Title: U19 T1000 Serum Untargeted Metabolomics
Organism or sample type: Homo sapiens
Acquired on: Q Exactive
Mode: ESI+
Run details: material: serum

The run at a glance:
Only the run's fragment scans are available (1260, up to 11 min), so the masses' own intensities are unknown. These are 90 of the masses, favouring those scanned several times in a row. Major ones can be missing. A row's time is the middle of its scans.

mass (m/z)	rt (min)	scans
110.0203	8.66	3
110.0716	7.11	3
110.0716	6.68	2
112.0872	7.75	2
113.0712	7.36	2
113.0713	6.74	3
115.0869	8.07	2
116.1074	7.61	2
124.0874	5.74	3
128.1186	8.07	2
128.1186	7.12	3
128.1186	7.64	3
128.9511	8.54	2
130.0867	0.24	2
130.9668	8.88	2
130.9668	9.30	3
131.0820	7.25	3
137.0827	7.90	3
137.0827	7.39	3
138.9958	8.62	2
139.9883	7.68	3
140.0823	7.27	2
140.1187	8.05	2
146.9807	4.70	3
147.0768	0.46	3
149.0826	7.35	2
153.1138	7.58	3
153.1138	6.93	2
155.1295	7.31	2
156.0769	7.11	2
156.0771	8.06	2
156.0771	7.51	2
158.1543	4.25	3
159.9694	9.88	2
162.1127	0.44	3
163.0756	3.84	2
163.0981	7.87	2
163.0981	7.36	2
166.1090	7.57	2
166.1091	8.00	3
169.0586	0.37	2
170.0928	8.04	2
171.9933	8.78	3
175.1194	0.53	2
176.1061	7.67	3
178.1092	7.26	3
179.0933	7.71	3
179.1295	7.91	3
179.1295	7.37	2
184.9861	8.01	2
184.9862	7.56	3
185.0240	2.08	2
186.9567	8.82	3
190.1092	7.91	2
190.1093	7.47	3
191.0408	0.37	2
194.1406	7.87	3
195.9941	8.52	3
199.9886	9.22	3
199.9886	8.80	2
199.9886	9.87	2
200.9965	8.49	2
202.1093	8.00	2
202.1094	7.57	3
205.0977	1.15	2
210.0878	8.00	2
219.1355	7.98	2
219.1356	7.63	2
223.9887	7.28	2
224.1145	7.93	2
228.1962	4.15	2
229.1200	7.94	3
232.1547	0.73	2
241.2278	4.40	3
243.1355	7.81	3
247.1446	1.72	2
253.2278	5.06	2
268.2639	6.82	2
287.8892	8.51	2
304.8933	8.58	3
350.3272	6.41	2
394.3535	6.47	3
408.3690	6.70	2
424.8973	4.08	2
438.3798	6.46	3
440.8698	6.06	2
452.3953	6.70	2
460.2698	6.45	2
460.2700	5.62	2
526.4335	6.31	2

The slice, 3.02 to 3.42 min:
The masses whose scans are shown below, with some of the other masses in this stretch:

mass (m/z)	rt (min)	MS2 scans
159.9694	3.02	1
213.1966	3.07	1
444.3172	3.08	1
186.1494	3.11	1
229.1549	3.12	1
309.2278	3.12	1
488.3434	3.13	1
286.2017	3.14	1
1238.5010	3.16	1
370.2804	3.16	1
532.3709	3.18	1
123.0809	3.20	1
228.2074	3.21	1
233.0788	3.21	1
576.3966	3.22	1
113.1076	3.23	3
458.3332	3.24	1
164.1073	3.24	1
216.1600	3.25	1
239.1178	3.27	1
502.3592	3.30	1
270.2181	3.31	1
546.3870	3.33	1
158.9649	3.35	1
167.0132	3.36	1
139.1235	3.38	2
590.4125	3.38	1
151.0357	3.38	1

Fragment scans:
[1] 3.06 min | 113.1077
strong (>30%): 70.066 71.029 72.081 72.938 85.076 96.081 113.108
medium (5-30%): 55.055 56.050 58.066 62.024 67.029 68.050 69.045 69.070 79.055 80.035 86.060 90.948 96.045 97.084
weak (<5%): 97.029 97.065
The ion is C6H13N2+.
Peak assignments:
- 55.055 C4H7+ (C2H6N2 lost)
- 56.050 C3H6N+ (C3H7N lost)
- 58.066 C3H8N+ (C3H5N lost)
- 68.050 C4H6N+ (C2H7N lost)
- 69.045 C3H5N2+ (C3H8 lost)
- 69.070 C5H9+ (CH4N2 lost)
- 70.066 C4H8N+ (C2H5N lost)
- 72.081 C4H10N+ (C2H3N lost)
- 85.076 C4H9N2+ (C2H4 lost)
- 96.081 C6H10N+ (NH3 lost)
- 113.108 precursor

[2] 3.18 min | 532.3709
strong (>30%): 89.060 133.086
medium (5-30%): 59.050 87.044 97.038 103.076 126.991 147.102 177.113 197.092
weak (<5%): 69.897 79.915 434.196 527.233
C24H54NO11+; most likely C24H50O11 as [M+NH4]+. No structure assigned. Likely class: Organooxygen compounds.
Peak assignments:
- 59.050 C3H7O+
- 87.044 C4H7O2+
- 89.060 C4H9O2+
- 103.076 C5H11O2+
- 133.086 C6H13O3+
- 147.102 C7H15O3+
- 177.113 C8H17O4+
Structure candidates for C24H50O11 [M+NH4]+, most likely first:
- 0.17 COCCOCCOCCOCCOCCOCCOCCOCCOCCOCCOC(C)C
- 0.83 something else

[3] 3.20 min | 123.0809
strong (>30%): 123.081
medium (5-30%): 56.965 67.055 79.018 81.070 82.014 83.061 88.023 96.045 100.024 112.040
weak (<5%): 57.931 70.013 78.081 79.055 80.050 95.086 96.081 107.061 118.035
C8H11O+; most likely C8H10O as [M+H]+. No structure assigned.

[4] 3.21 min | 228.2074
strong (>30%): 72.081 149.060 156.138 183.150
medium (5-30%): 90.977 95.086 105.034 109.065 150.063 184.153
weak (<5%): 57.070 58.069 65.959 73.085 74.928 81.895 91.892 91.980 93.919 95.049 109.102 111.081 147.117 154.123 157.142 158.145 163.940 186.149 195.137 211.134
The ion is C12H26N3O+.
Peak assignments:
- 57.070 C4H9+ (C8H17N3O lost)
- 72.081 C4H10N+ (C8H16N2O lost)
- 95.086 C7H11+ (C5H15N3O lost)
- 105.034 C7H5O+
- 109.065 C7H9O+
- 156.138 C9H18NO+ (C3H8N2 lost)
- 183.150 C10H19N2O+ (C2H7N lost)

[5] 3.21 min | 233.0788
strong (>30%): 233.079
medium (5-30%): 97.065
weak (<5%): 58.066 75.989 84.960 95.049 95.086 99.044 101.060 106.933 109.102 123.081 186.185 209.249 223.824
C11H14NaO4+; most likely C11H14O4 as [M+Na]+. No structure assigned. This scan alone may not settle the call.
Peak assignments:
- 95.049 C6H7O+ (C5H7NaO3 lost)
- 95.086 C7H11+ (C4H3NaO4 lost)
- 97.065 C6H9O+ (C5H5NaO3 lost)
- 99.044 C5H7O2+ (C6H7NaO2 lost)
- 101.060 C5H9O2+ (C6H5NaO2 lost)
- 109.102 C8H13+ (C3HNaO4 lost)
- 123.081 C8H11O+ (C3H3NaO3 lost)
- 233.079 precursor

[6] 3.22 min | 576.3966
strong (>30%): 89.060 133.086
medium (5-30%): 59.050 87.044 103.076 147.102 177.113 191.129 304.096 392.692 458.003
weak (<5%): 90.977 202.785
C26H58NO12+; most likely C26H54O12 as [M+NH4]+. No structure assigned. Likely class: Organooxygen compounds.
Peak assignments:
- 59.050 C3H7O+
- 87.044 C4H7O2+
- 89.060 C4H9O2+
- 103.076 C5H11O2+
- 133.086 C6H13O3+
- 147.102 C7H15O3+
- 177.113 C8H17O4+
- 191.129 C9H19O4+
Structure candidates for C26H54O12 [M+NH4]+, most likely first:
- 0.21 COCCOCCOCCOCCOCCOCCOCCOCCOCCOCCOCCOC(C)C
- 0.09 CCCOCCOCCOCCOCCOCCOCCOCCOCCOCCOCCOCCOC
- 0.04 CCCOCCOCCOCCOCC(COCCOCCOCCOC)OCCOCCOCCOC
- 0.66 something else

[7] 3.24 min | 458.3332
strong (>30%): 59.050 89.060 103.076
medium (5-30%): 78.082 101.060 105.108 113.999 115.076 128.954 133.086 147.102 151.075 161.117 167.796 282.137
C21H48NO9+; most likely C21H44O9 as [M+NH4]+. No structure assigned. Likely class: Organooxygen compounds.
Peak assignments:
- 59.050 C3H7O+
- 89.060 C4H9O2+
- 101.060 C5H9O2+
- 103.076 C5H11O2+
- 115.076 C6H11O2+
- 133.086 C6H13O3+
- 147.102 C7H15O3+
- 151.075 C9H11O2+
- 161.117 C8H17O3+
Structure candidates for C21H44O9 [M+NH4]+, most likely first:
- 0.17 CCCCOCCOCCOCCOCCOCCOCCOCCOCCOC
- 0.83 something else

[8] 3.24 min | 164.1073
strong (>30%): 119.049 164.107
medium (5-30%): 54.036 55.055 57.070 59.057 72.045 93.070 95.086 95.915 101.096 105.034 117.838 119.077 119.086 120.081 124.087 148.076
[M+H]+ of C10H13NO; best candidate, uncertain: N-ethyl-m-toluamide, CCNC(=O)c1cccc(C)c1.
Peak assignments:
- 55.055 C4H7+ (C6H7NO lost)
- 57.070 C4H9+ (C6H5NO lost)
- 72.045 C3H6NO+ (C7H8 lost)
- 93.070 C7H9+ (C3H5NO lost)
- 95.086 C7H11+ (C3H3NO lost)
- 105.034 C7H5O+ (C3H9N lost)
- 119.049 C8H7O+ (C2H7N lost)
- 119.086 C9H11+ (CH3NO lost)
- 120.081 C8H10N+ (C2H4O lost)
- 148.076 C9H10NO+ (CH4 lost)
- 164.107 precursor
Structure candidates for C10H13NO [M+H]+, most likely first:
- 0.52 N-ethyl-m-toluamide, CCNC(=O)c1cccc(C)c1
- 0.15 n,n,3-trimethylbenzamide, Cc1cccc(C(=O)N(C)C)c1
- 0.05 N-ethyl-4-methylbenzamide, CCNC(=O)c1ccc(C)cc1
- 0.28 something else

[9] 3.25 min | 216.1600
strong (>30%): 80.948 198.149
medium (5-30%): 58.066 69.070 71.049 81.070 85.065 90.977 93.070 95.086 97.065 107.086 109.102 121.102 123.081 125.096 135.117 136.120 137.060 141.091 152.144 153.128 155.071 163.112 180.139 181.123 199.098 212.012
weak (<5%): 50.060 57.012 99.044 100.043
The ion is C11H22NO3+.
Peak assignments:
- 58.066 C3H8N+ (C8H14O3 lost)
- 69.070 C5H9+ (C6H13NO3 lost)
- 71.049 C4H7O+ (C7H15NO2 lost)
- 81.070 C6H9+ (C5H13NO3 lost)
- 85.065 C5H9O+ (C6H13NO2 lost)
- 93.070 C7H9+
- 95.086 C7H11+ (C4H11NO3 lost)
- 97.065 C6H9O+ (C5H13NO2 lost)
- 99.044 C5H7O2+ (C6H15NO lost)
- 107.086 C8H11+
- 109.102 C8H13+ (C3H9NO3 lost)
- 121.102 C9H13+
- 123.081 C8H11O+
- 125.096 C8H13O+ (C3H9NO2 lost)
- 135.117 C10H15+
- 141.091 C8H13O2+ (C3H9NO lost)
- 152.144 C10H18N+ (CH2O2 + H2O lost)
- 153.128 C10H17O+ (CH5NO2 lost)
- 163.112 C11H15O+ (2 H2O + NH3 lost)
- 180.139 C11H18NO+ (2 H2O lost)
- 181.123 C11H17O2+ (H2O + NH3 lost)
- 198.149 C11H20NO2+ (H2O lost)

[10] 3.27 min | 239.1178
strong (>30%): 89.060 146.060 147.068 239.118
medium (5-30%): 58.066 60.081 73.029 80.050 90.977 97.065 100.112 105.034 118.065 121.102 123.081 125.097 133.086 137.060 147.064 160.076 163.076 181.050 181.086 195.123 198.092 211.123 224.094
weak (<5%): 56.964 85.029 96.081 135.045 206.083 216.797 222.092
Reads as calcium adduct ion (CaC9H19N4O+).

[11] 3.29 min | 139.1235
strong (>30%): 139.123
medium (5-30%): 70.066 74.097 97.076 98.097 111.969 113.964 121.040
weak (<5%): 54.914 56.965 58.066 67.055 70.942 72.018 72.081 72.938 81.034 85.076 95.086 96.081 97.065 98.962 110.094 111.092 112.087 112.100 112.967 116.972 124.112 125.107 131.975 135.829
Tentative composition C8H15N2+. This spectrum alone may not be enough to confirm it.

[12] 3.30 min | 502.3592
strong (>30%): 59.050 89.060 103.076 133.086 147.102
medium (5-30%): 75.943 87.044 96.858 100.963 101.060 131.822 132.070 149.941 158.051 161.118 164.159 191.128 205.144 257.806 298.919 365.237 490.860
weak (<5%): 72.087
C23H52NO10+; most likely C23H48O10 as [M+NH4]+. No structure assigned. Likely class: Organooxygen compounds.
Peak assignments:
- 59.050 C3H7O+
- 87.044 C4H7O2+
- 89.060 C4H9O2+
- 101.060 C5H9O2+
- 103.076 C5H11O2+
- 133.086 C6H13O3+
- 147.102 C7H15O3+
- 161.118 C8H17O3+
- 191.128 C9H19O4+
- 205.144 C10H21O4+
Structure candidates for C23H48O10 [M+NH4]+, most likely first:
- 0.20 CCCCOCCOCCOCCOCCOCCOCCOCCOCCOCCOC
- 0.80 something else

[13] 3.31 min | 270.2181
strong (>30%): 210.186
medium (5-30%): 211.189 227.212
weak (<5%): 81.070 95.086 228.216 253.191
C14H28N3O2+; most likely C14H27N3O2 as [M+H]+. No structure assigned.
Peak assignments:
- 210.186 C13H24NO+ (CH4N2O lost)
- 227.212 C13H27N2O+ (HNCO lost)

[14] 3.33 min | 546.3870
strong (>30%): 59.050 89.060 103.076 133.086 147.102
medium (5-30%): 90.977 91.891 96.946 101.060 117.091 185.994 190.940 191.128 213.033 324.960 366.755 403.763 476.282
Tentative composition C25H56NO11+.
Peak assignments:
- 59.050 C3H7O+
- 89.060 C4H9O2+
- 101.060 C5H9O2+
- 103.076 C5H11O2+
- 117.091 C6H13O2+
- 133.086 C6H13O3+
- 147.102 C7H15O3+
- 191.128 C9H19O4+
Structure candidates for C25H52O11 [M+NH4]+, most likely first:
- 0.24 CCCCOCCOCCOCCOCCOCCOCCOCCOCCOCCOCCOC
- 0.76 something else

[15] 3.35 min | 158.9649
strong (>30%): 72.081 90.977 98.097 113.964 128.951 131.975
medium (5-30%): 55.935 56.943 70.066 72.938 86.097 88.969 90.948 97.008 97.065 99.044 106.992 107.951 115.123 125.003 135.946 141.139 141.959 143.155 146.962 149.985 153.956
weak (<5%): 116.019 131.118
Likely salt cluster ion.

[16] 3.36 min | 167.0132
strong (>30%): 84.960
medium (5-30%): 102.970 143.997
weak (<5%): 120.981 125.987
Likely inorganic or metal-containing ion.

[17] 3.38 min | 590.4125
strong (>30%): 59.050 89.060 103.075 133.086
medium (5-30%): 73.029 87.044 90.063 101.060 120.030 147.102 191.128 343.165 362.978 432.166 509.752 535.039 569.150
C27H60NO12+; most likely C27H56O12 as [M+NH4]+. No structure assigned. Likely class: Organooxygen compounds.
Peak assignments:
- 59.050 C3H7O+
- 73.029 C3H5O2+
- 87.044 C4H7O2+
- 89.060 C4H9O2+
- 101.060 C5H9O2+
- 103.075 C5H11O2+
- 133.086 C6H13O3+
- 147.102 C7H15O3+
- 191.128 C9H19O4+

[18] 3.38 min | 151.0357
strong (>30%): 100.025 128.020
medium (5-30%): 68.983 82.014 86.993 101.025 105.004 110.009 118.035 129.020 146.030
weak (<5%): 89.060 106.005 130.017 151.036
Reads as magnesium adduct ion (MgC5H7N2O2+).

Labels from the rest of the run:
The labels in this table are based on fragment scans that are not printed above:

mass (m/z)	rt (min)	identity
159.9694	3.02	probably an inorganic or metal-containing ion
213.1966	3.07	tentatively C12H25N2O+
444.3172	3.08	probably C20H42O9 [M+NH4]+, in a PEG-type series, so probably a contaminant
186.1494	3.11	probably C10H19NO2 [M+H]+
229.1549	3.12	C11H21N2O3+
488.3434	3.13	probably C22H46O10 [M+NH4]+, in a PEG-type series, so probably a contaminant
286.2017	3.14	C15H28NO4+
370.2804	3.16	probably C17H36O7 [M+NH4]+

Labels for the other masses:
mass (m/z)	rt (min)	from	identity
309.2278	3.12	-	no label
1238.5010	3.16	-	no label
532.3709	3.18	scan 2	probably C24H50O11 [M+NH4]+, in a PEG-type series, so probably a contaminant
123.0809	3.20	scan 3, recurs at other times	probably C8H10O [M+H]+ (perhaps background, or a peak's tail)
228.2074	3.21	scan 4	C12H26N3O+
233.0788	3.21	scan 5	probably C11H14O4 [M+Na]+
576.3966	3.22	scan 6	probably C26H54O12 [M+NH4]+, in a PEG-type series, so probably a contaminant
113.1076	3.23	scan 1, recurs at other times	C6H13N2+ (perhaps background, or a peak's tail)
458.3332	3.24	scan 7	probably C21H44O9 [M+NH4]+
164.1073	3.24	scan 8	tentatively N-ethyl-m-toluamide, C10H13NO [M+H]+
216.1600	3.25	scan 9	C11H22NO3+
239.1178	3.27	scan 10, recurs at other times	probably a calcium adduct ion (perhaps background, or a peak's tail)
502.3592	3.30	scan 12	probably C23H48O10 [M+NH4]+
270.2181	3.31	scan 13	probably C14H27N3O2 [M+H]+
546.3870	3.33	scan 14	tentatively C25H56NO11+
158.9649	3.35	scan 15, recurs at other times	probably a salt cluster ion (perhaps background, or a peak's tail)
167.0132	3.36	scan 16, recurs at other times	probably an inorganic or metal-containing ion (perhaps background, or a peak's tail)
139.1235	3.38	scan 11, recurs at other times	tentatively C8H15N2+ (perhaps background, or a peak's tail)
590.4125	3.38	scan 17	probably C27H56O12 [M+NH4]+
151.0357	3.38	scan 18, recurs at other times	probably a magnesium adduct ion (perhaps background, or a peak's tail)